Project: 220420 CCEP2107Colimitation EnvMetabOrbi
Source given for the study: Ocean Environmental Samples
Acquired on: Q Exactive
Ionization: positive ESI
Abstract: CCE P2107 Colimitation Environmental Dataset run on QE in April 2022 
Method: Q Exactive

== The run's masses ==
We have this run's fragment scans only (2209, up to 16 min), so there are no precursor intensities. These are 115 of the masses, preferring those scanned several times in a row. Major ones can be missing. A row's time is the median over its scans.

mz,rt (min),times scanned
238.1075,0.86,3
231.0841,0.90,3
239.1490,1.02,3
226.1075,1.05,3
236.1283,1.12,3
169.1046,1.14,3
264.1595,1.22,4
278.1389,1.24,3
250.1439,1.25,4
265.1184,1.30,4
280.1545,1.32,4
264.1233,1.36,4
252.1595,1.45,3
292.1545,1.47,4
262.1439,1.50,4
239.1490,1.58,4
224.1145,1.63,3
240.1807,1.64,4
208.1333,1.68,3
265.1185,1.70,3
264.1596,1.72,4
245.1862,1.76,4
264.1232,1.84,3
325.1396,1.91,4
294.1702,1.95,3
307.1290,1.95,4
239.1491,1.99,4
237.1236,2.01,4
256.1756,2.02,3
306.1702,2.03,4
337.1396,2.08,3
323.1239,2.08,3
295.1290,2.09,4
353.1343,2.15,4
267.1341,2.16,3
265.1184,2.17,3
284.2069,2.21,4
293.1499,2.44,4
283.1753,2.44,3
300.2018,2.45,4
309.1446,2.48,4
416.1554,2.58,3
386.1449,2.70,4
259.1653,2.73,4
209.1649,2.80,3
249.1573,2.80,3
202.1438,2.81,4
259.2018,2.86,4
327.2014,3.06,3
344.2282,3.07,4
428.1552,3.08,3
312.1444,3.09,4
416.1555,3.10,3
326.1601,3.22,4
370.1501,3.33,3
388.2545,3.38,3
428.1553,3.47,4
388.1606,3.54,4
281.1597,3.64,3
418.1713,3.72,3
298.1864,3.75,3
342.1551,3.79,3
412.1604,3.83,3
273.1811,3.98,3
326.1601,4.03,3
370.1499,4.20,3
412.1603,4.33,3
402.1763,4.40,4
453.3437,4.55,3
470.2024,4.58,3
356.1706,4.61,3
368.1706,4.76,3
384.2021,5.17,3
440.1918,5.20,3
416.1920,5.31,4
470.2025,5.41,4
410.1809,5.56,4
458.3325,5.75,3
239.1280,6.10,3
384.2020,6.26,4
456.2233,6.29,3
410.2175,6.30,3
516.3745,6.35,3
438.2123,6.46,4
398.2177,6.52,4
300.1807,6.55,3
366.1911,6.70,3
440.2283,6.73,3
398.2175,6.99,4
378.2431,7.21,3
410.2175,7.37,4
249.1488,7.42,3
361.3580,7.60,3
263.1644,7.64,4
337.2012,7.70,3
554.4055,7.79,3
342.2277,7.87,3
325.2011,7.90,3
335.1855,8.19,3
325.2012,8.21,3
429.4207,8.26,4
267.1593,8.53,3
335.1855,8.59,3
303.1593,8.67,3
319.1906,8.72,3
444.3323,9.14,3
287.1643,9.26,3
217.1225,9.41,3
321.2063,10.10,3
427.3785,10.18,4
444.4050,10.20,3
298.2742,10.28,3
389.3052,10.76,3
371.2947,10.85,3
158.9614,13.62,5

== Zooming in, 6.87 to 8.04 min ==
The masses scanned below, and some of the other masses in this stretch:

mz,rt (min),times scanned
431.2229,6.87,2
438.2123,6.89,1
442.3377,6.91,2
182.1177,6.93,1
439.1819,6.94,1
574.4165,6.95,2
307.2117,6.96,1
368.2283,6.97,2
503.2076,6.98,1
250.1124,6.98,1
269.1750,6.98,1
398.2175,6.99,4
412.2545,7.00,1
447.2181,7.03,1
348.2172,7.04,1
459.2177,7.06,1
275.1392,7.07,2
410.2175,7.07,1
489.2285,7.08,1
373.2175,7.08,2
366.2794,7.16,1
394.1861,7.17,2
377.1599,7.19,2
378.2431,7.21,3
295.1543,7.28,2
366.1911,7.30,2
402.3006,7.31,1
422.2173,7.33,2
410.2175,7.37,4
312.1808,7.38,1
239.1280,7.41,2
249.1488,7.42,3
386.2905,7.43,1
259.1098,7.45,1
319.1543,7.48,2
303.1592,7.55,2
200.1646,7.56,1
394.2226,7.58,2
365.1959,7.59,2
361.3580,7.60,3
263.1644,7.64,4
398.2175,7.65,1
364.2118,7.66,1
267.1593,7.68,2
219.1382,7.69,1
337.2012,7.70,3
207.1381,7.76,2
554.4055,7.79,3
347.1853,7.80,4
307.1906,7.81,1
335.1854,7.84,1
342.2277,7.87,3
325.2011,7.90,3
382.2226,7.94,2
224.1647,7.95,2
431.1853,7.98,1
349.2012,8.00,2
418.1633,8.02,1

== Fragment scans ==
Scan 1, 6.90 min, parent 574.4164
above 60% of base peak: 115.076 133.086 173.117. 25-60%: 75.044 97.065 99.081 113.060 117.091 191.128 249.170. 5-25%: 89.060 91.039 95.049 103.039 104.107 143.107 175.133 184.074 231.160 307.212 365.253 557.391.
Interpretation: Ion C27H60NO11+, likely [M+NH4]+ of C27H56O11; structure open. (p = 0.94).
Assigned peaks: 75.044: C3H7O2+; 89.060: C4H9O2+; 91.039: C3H7O3+; 95.049: C6H7O+; 97.065: C6H9O+; 99.081: C6H11O+; 103.039: C4H7O3+; 113.060: C6H9O2+; 115.076: C6H11O2+; 117.091: C6H13O2+; 133.086: C6H13O3+; 143.107: C8H15O2+; 173.117: C9H17O3+; 175.133: C9H19O3+; 191.128: C9H19O4+; 231.160: C12H23O4+; 249.170: C12H25O5+; 307.212: C15H31O6+; 557.391: C27H57O11+ (NH3 lost)

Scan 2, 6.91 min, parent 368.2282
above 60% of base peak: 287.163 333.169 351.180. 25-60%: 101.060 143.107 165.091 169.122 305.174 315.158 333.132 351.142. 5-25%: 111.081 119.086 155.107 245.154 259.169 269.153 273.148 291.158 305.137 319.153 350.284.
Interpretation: Ion formula probably C16H34NO8+. This scan alone may not settle the call. Much of the strong signal is not assigned to this ion.

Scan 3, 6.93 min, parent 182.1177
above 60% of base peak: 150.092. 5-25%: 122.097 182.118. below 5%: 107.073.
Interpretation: Ion C10H16NO2+, likely [M+H]+ of C10H15NO2; structure open. (p = 0.93).
Assigned peaks: 122.097: C8H12N+ (C2H4O2 lost); 150.092: C9H12NO+ (CH4O lost); 182.118: C10H16NO2+ (precursor)

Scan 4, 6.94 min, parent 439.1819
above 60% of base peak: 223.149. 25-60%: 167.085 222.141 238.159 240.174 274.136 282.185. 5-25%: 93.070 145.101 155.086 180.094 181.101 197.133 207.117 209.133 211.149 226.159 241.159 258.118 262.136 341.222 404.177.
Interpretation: Reads as calcium adduct ion (CaC13H34N3O9Na+). (p = 0.54)

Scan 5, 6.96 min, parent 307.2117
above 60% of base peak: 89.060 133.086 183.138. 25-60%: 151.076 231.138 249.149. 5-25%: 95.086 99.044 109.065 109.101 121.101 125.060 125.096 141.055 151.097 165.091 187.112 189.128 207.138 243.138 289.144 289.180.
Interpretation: Ion C15H31O6+, likely [M+H]+ of C15H30O6; structure open. (p = 0.93).
Assigned peaks: 89.060: C4H9O2+; 95.086: C7H11+; 99.044: C5H7O2+; 109.065: C7H9O+; 109.101: C8H13+; 121.101: C9H13+; 125.060: C7H9O2+; 125.096: C8H13O+; 133.086: C6H13O3+ (C9H18O3 lost); 141.055: C7H9O3+; 151.076: C9H11O2+; 151.097: C6H15O4+ (C9H16O2 lost); 165.091: C10H13O2+; 189.128: C13H17O+; 207.138: C13H19O2+

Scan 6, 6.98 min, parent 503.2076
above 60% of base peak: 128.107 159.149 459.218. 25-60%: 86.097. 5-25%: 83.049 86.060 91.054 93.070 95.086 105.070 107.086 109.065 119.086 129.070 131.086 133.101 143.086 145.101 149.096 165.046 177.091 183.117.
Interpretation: Neutral losses: CO2 to 459.218. Small ions: 159.149 C8H19N2O+, 149.096 C10H13O+, 143.086 C11H11+, 133.101 C10H13+, 131.086 C10H11+, 129.070 C10H9+, 128.107 C7H14NO+, 119.086 C9H11+, 109.065 C7H9O+, 107.086 C8H11+, 105.070 C8H9+, 95.086 C7H11+, 93.070 C7H9+, 91.054 C7H7+, 86.097 C5H12N+, 86.060 C4H8NO+, 83.049 C5H7O+. Commonly read as 86.097 (leucine or isoleucine immonium), though other structures fit.

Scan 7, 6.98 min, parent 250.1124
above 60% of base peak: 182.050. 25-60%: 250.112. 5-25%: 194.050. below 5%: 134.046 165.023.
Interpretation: Tentatively N-(3-methylbut-2-enyl)-2-methylsulfanyl-7H-purin-6-amine, CSc1nc(NCC=C(C)C)c2[nH]cnc2n1 (C11H15N5S, [M+H]+). (p = 0.61).
Chance of each structure for C11H15N5S [M+H]+: N-(3-methylbut-2-enyl)-2-methylsulfanyl-7H-purin-6-amine, CSc1nc(NCC=C(C)C)c2[nH]cnc2n1 (61%); other (39%)
Assigned peaks: 134.046: C5H4N5+ (C6H12S lost); 182.050: C6H8N5S+ (C5H8 lost); 194.050: C7H8N5S+ (C4H8 lost); 250.112: C11H16N5S+ (precursor)

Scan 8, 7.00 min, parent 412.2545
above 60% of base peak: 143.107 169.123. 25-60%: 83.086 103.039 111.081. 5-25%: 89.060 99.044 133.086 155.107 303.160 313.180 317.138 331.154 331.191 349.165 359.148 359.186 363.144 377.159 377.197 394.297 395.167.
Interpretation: Ion C18H38NO9+, likely [M+NH4]+ of C18H34O9; structure open. (p = 0.89). Class: Carboxylic acids and derivatives.
Assigned peaks: 83.086: C6H11+; 89.060: C4H9O2+; 99.044: C5H7O2+; 103.039: C4H7O3+; 111.081: C7H11O+; 133.086: C6H13O3+; 143.107: C8H15O2+; 155.107: C9H15O2+; 169.123: C10H17O2+

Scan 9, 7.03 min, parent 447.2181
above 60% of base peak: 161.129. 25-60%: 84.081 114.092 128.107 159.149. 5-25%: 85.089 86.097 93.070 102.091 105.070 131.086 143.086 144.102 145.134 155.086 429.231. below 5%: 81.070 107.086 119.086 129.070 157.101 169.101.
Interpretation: Small ions: 161.129 C7H17N2O2+, 159.149 C8H19N2O+, 155.086 C12H11+, 145.134 C7H17N2O+, 144.102 C7H14NO2+, 143.086 C11H11+, 131.086 C10H11+, 128.107 C7H14NO+, 114.092 C6H12NO+, 105.070 C8H9+, 102.091 C5H12NO+, 93.070 C7H9+, 86.097 C5H12N+, 84.081 C5H10N+. Commonly read as 86.097 (leucine or isoleucine immonium), 84.081 (lysine or pipecolate immonium), though other structures fit.

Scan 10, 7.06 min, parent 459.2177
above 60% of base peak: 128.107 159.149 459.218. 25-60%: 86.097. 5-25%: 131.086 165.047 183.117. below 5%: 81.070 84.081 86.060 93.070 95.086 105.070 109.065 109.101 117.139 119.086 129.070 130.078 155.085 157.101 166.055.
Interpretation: Small ions: 159.149 C8H19N2O+, 131.086 C10H11+, 128.107 C7H14NO+, 86.097 C5H12N+. Commonly read as 86.097 (leucine or isoleucine immonium), though other structures fit. Candidate ion formulas, none certain: C30H27N4O+ 0.09.

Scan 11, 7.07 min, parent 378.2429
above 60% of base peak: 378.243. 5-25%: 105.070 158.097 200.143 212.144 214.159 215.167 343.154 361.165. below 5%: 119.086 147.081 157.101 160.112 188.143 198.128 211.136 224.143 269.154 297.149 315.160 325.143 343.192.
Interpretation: Ion formula probably C25H32NO2+. (p = 0.88).
Assigned peaks: 105.070: C8H9+; 119.086: C9H11+; 147.081: C10H11O+; 157.101: C12H13+; 158.097: C11H12N+; 160.112: C11H14N+; 188.143: C13H18N+ (C12H14O2 lost); 198.128: C14H16N+ (C11H16O2 lost); 200.143: C14H18N+ (C11H14O2 lost); 212.144: C15H18N+ (C10H14O2 lost); 214.159: C15H20N+ (C10H12O2 lost); 215.167: C15H21N+•; 224.143: C16H18N+ (C9H14O2 lost); 269.154: C18H21O2+ (C7H11N lost); 378.243: C25H32NO2+ (precursor)

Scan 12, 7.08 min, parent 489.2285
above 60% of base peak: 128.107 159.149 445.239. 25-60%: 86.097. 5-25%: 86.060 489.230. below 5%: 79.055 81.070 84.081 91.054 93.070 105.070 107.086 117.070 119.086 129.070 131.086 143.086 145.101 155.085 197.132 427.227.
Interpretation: Neutral losses: CO2 to 445.239. Small ions: 159.149 C8H19N2O+, 128.107 C7H14NO+, 86.097 C5H12N+, 86.060 C4H8NO+. Commonly read as 86.097 (leucine or isoleucine immonium), though other structures fit. Candidate ion formulas, none certain: C31H29N4O2+ 0.22.

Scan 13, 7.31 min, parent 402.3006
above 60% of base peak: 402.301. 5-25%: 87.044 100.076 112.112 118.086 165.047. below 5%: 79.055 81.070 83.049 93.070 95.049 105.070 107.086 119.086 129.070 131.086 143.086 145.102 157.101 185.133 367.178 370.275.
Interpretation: Composition C25H40NO3+; not identified further. (p = 1.00).
Assigned peaks: 79.055: C6H7+; 81.070: C6H9+; 83.049: C5H7O+; 87.044: C4H7O2+; 93.070: C7H9+; 95.049: C6H7O+; 100.076: C5H10NO+; 105.070: C8H9+; 107.086: C8H11+; 112.112: C7H14N+; 118.086: C5H12NO2+; 119.086: C9H11+; 129.070: C10H9+; 131.086: C10H11+; 143.086: C11H11+; 157.101: C12H13+; 185.133: C14H17+; 370.275: C24H36NO2+ (CH4O lost); 402.301: C25H40NO3+ (precursor)

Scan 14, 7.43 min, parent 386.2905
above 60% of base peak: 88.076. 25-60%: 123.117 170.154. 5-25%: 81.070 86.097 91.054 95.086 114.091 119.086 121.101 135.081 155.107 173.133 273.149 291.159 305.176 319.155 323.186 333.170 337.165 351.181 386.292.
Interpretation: Ion C21H40NO5+, likely [M+H]+ of C21H39NO5; structure open. (p = 0.77).
Assigned peaks: 81.070: C6H9+; 86.097: C5H12N+; 88.076: C4H10NO+; 91.054: C7H7+; 95.086: C7H11+; 114.091: C6H12NO+; 119.086: C9H11+; 121.101: C9H13+; 123.117: C9H15+; 135.081: C9H11O+; 155.107: C9H15O2+; 170.154: C10H20NO+; 173.133: C13H17+; 386.292: C21H40NO5+ (precursor)

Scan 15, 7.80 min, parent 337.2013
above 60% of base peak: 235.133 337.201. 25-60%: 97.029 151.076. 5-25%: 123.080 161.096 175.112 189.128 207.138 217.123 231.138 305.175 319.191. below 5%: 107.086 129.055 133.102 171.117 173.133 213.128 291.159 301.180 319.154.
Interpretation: Ion C19H29O5+, likely [M+H]+ of C19H28O5; structure open. (p = 0.83).
Assigned peaks: 97.029: C5H5O2+; 107.086: C8H11+; 123.080: C8H11O+; 129.055: C6H9O3+; 133.102: C10H13+; 151.076: C9H11O2+ (C10H18O3 lost); 161.096: C11H13O+ (C8H16O4 lost); 171.117: C13H15+ (C6H14O5 lost); 173.133: C13H17+ (C6H12O5 lost); 175.112: C12H15O+ (C7H14O4 lost); 189.128: C13H17O+ (C6H12O4 lost); 207.138: C13H19O2+ (C6H10O3 lost); 217.123: C14H17O2+ (C5H12O3 lost); 231.138: C15H19O2+ (C4H10O3 lost); 235.133: C14H19O3+ (C5H10O2 lost); 291.159: C17H23O4+ (C2H6O lost); 301.180: C19H25O3+ (2 H2O lost); 305.175: C18H25O4+ (CH4O lost); 319.191: C19H27O4+ (H2O lost); 337.201: C19H29O5+ (precursor)

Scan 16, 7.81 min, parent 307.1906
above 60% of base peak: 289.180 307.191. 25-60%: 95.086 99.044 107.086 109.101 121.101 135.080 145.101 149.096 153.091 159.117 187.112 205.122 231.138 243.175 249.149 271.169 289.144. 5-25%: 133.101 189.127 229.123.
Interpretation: Composition C18H27O4+; not identified further. (p = 1.00).
Assigned peaks: 95.086: C7H11+; 99.044: C5H7O2+; 107.086: C8H11+; 109.101: C8H13+ (C10H14O4 lost); 121.101: C9H13+ (C9H14O4 lost); 133.101: C10H13+ (C8H14O4 lost); 135.080: C9H11O+ (C9H16O3 lost); 149.096: C10H13O+ (C8H14O3 lost); 153.091: C9H13O2+ (C9H14O2 lost); 159.117: C12H15+ (C6H12O4 lost); 187.112: C13H15O+ (C5H12O3 lost); 189.127: C13H17O+ (C5H10O3 lost); 205.122: C13H17O2+ (C5H10O2 lost); 229.123: C15H17O2+; 231.138: C15H19O2+ (C3H8O2 lost); 243.175: C17H23O+ (CH2O2 + H2O lost); 249.149: C15H21O3+ (C3H6O lost); 271.169: C18H23O2+ (2 H2O lost); 289.180: C18H25O3+ (H2O lost); 307.191: C18H27O4+ (precursor)

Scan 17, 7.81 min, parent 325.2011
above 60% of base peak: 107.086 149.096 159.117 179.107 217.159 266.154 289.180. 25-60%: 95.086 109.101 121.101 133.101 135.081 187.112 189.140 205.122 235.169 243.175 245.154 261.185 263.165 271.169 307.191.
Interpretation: Composition C18H29O5+; not identified further. (p = 1.00).
Assigned peaks: 95.086: C7H11+; 107.086: C8H11+; 109.101: C8H13+; 121.101: C9H13+; 133.101: C10H13+ (C8H16O5 lost); 135.081: C9H11O+ (C9H18O4 lost); 149.096: C10H13O+ (C8H16O4 lost); 159.117: C12H15+ (C6H14O5 lost); 179.107: C11H15O2+ (C7H14O3 lost); 205.122: C13H17O2+ (C5H12O3 lost); 217.159: C15H21O+ (C3H8O4 lost); 235.169: C15H23O2+ (C3H6O3 lost); 243.175: C17H23O+; 245.154: C16H21O2+; 261.185: C17H25O2+ (CH2O2 + H2O lost); 263.165: C16H23O3+ (C2H6O2 lost); 271.169: C18H23O2+ (3 H2O lost); 289.180: C18H25O3+ (2 H2O lost); 307.191: C18H27O4+ (H2O lost)

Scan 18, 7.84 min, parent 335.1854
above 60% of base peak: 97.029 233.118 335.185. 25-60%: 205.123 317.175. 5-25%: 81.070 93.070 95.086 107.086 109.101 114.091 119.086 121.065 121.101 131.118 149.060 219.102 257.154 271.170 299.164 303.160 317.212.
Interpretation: Composition C19H27O5+; not identified further. (p = 1.00).
Assigned peaks: 81.070: C6H9+; 93.070: C7H9+; 95.086: C7H11+; 97.029: C5H5O2+; 107.086: C8H11+; 109.101: C8H13+; 119.086: C9H11+; 121.065: C8H9O+; 121.101: C9H13+; 149.060: C9H9O2+ (C10H18O3 lost); 205.123: C13H17O2+ (C6H10O3 lost); 219.102: C13H15O3+ (C6H12O2 lost); 233.118: C14H17O3+ (C5H10O2 lost); 257.154: C17H21O2+ (C2H6O3 lost); 271.170: C18H23O2+ (CH2O2 + H2O lost); 299.164: C19H23O3+ (2 H2O lost); 303.160: C18H23O4+ (CH4O lost); 317.175: C19H25O4+ (H2O lost); 335.185: C19H27O5+ (precursor)

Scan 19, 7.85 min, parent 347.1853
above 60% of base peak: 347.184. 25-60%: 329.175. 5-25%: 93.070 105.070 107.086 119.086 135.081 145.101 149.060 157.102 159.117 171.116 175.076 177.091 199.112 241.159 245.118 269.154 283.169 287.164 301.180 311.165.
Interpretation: Composition C20H27O5+; not identified further. (p = 0.99).
Assigned peaks: 93.070: C7H9+; 105.070: C8H9+; 107.086: C8H11+; 119.086: C9H11+; 135.081: C9H11O+; 149.060: C9H9O2+ (C11H18O3 lost); 157.102: C12H13+ (C8H14O5 lost); 159.117: C12H15+ (C8H12O5 lost); 171.116: C13H15+ (C7H12O5 lost); 175.076: C11H11O2+ (C9H16O3 lost); 177.091: C11H13O2+ (C9H14O3 lost); 199.112: C14H15O+ (C6H12O4 lost); 241.159: C17H21O+ (C3H6O4 lost); 245.118: C15H17O3+ (C5H10O2 lost); 269.154: C18H21O2+ (C2H6O3 lost); 283.169: C19H23O2+ (CH2O2 + H2O lost); 287.164: C18H23O3+ (C2H4O2 lost); 301.180: C19H25O3+ (CH2O2 lost); 311.165: C20H23O3+ (2 H2O lost); 329.175: C20H25O4+ (H2O lost); 347.184: C20H27O5+ (precursor)

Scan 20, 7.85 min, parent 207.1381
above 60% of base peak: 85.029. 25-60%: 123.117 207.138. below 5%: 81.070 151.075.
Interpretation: Composition C13H19O2+; not identified further. (p = 1.00).
Assigned peaks: 85.029: C4H5O2+ (C9H14 lost); 123.117: C9H15+ (C4H4O2 lost); 207.138: C13H19O2+ (precursor)

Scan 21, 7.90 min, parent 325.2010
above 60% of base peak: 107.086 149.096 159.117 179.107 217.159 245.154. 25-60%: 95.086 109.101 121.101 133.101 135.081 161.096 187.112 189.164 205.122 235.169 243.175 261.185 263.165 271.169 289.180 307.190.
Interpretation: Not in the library, but it fragments like Verrucarol (CC1=CC2OC3CC(O)C(C)(C2(CO)CC1)C31CO1) offset by +58.0419 = +C3H6O. Likely C18H28O5, observed as [M+H]+. The formula is firmer than the structure.
Assigned peaks: 95.086: C7H11+; 107.086: C8H11+; 109.101: C8H13+; 121.101: C9H13+; 133.101: C10H13+ (C8H16O5 lost); 135.081: C9H11O+ (C9H18O4 lost); 149.096: C10H13O+ (C8H16O4 lost); 159.117: C12H15+ (C6H14O5 lost); 161.096: C11H13O+ (C7H16O4 lost); 179.107: C11H15O2+ (C7H14O3 lost); 205.122: C13H17O2+ (C5H12O3 lost); 217.159: C15H21O+ (C3H8O4 lost); 235.169: C15H23O2+ (C3H6O3 lost); 243.175: C17H23O+; 245.154: C16H21O2+; 261.185: C17H25O2+ (CH2O2 + H2O lost); 271.169: C18H23O2+ (3 H2O lost); 289.180: C18H25O3+ (2 H2O lost); 307.190: C18H27O4+ (H2O lost)

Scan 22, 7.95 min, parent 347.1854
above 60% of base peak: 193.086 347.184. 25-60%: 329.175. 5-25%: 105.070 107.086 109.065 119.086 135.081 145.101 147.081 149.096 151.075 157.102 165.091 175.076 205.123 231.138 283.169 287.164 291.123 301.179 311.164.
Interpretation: Composition C20H27O5+; not identified further. (p = 1.00).
Assigned peaks: 105.070: C8H9+; 107.086: C8H11+; 109.065: C7H9O+; 119.086: C9H11+; 135.081: C9H11O+; 147.081: C10H11O+; 149.096: C10H13O+ (C10H14O4 lost); 151.075: C9H11O2+ (C11H16O3 lost); 157.102: C12H13+ (C8H14O5 lost); 165.091: C10H13O2+ (C10H14O3 lost); 175.076: C11H11O2+ (C9H16O3 lost); 193.086: C11H13O3+ (C9H14O2 lost); 205.123: C13H17O2+ (C7H10O3 lost); 231.138: C15H19O2+ (C5H8O3 lost); 283.169: C19H23O2+ (CH2O2 + H2O lost); 287.164: C18H23O3+ (C2H4O2 lost); 291.123: C16H19O5+ (C4H8 lost); 301.179: C19H25O3+ (CH2O2 lost); 311.164: C20H23O3+ (2 H2O lost); 329.175: C20H25O4+ (H2O lost); 347.184: C20H27O5+ (precursor)

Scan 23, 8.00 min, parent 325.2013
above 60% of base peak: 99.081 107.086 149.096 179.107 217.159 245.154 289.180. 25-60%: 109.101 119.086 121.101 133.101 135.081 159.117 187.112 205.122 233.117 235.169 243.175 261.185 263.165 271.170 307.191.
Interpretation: Composition C18H29O5+; not identified further. (p = 1.00).
Assigned peaks: 99.081: C6H11O+; 107.086: C8H11+; 109.101: C8H13+; 119.086: C9H11+; 121.101: C9H13+; 133.101: C10H13+ (C8H16O5 lost); 135.081: C9H11O+ (C9H18O4 lost); 149.096: C10H13O+ (C8H16O4 lost); 159.117: C12H15+ (C6H14O5 lost); 179.107: C11H15O2+ (C7H14O3 lost); 205.122: C13H17O2+ (C5H12O3 lost); 217.159: C15H21O+ (C3H8O4 lost); 235.169: C15H23O2+ (C3H6O3 lost); 243.175: C17H23O+; 245.154: C16H21O2+; 261.185: C17H25O2+ (CH2O2 + H2O lost); 263.165: C16H23O3+ (C2H6O2 lost); 271.170: C18H23O2+ (3 H2O lost); 289.180: C18H25O3+ (2 H2O lost); 307.191: C18H27O4+ (H2O lost)

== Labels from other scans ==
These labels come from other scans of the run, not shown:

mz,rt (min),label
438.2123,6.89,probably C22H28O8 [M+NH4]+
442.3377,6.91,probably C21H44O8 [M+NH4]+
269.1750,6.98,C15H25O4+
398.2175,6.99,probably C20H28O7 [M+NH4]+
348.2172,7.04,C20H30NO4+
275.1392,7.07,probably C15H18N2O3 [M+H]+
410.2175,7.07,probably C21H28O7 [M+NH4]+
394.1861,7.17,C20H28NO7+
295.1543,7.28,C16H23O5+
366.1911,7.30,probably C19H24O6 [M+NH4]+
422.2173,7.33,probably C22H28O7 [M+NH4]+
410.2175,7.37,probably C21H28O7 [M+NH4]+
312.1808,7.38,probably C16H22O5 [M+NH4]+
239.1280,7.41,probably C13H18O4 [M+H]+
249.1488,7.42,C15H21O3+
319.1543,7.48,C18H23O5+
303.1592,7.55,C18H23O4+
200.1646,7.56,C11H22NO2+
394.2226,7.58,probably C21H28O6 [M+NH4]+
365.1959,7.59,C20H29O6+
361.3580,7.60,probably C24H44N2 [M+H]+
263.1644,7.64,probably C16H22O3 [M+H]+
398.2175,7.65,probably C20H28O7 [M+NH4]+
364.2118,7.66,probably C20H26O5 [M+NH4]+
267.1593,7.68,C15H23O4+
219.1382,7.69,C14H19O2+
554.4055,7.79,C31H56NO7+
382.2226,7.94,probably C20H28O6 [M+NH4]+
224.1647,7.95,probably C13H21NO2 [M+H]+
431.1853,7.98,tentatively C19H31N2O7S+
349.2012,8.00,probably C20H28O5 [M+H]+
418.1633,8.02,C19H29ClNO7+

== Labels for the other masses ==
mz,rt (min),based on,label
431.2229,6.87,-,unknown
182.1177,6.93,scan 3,probably C10H15NO2 [M+H]+
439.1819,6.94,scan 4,probably a calcium adduct ion
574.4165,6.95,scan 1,probably C27H56O11 [M+NH4]+
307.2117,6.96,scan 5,probably C15H30O6 [M+H]+
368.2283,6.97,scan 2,tentatively C16H34NO8+ (the spectrum may be mixed)
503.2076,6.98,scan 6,unknown
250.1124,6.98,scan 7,"tentatively N-(3-methylbut-2-enyl)-2-methylsulfanyl-7H-purin-6-amine, C11H15N5S [M+H]+"
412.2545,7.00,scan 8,probably C18H34O9 [M+NH4]+
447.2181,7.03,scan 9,unknown
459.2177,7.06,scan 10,unknown
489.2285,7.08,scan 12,unknown
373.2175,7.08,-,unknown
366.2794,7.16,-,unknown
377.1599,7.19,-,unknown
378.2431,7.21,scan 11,tentatively C25H32NO2+
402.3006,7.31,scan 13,C25H40NO3+
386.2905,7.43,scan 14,probably C21H39NO5 [M+H]+
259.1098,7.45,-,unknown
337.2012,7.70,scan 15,probably C19H28O5 [M+H]+
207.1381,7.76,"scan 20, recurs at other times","C13H19O2+ (perhaps background, or a peak's tail)"
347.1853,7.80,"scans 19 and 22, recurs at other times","C20H27O5+ (perhaps background, or a peak's tail)"
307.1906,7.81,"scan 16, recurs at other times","C18H27O4+ (perhaps background, or a peak's tail)"
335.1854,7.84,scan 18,C19H27O5+
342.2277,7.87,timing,probably [M+NH4]+ of the molecule that gives 325.2011 (C18H28O5)
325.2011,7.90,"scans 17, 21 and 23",probably C18H28O5 [M+H]+

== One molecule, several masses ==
- At 7.90 min, 2 masses probably come from one molecule, C18H28O5: 325.2011 [M+H]+ and 342.2277 [M+NH4]+.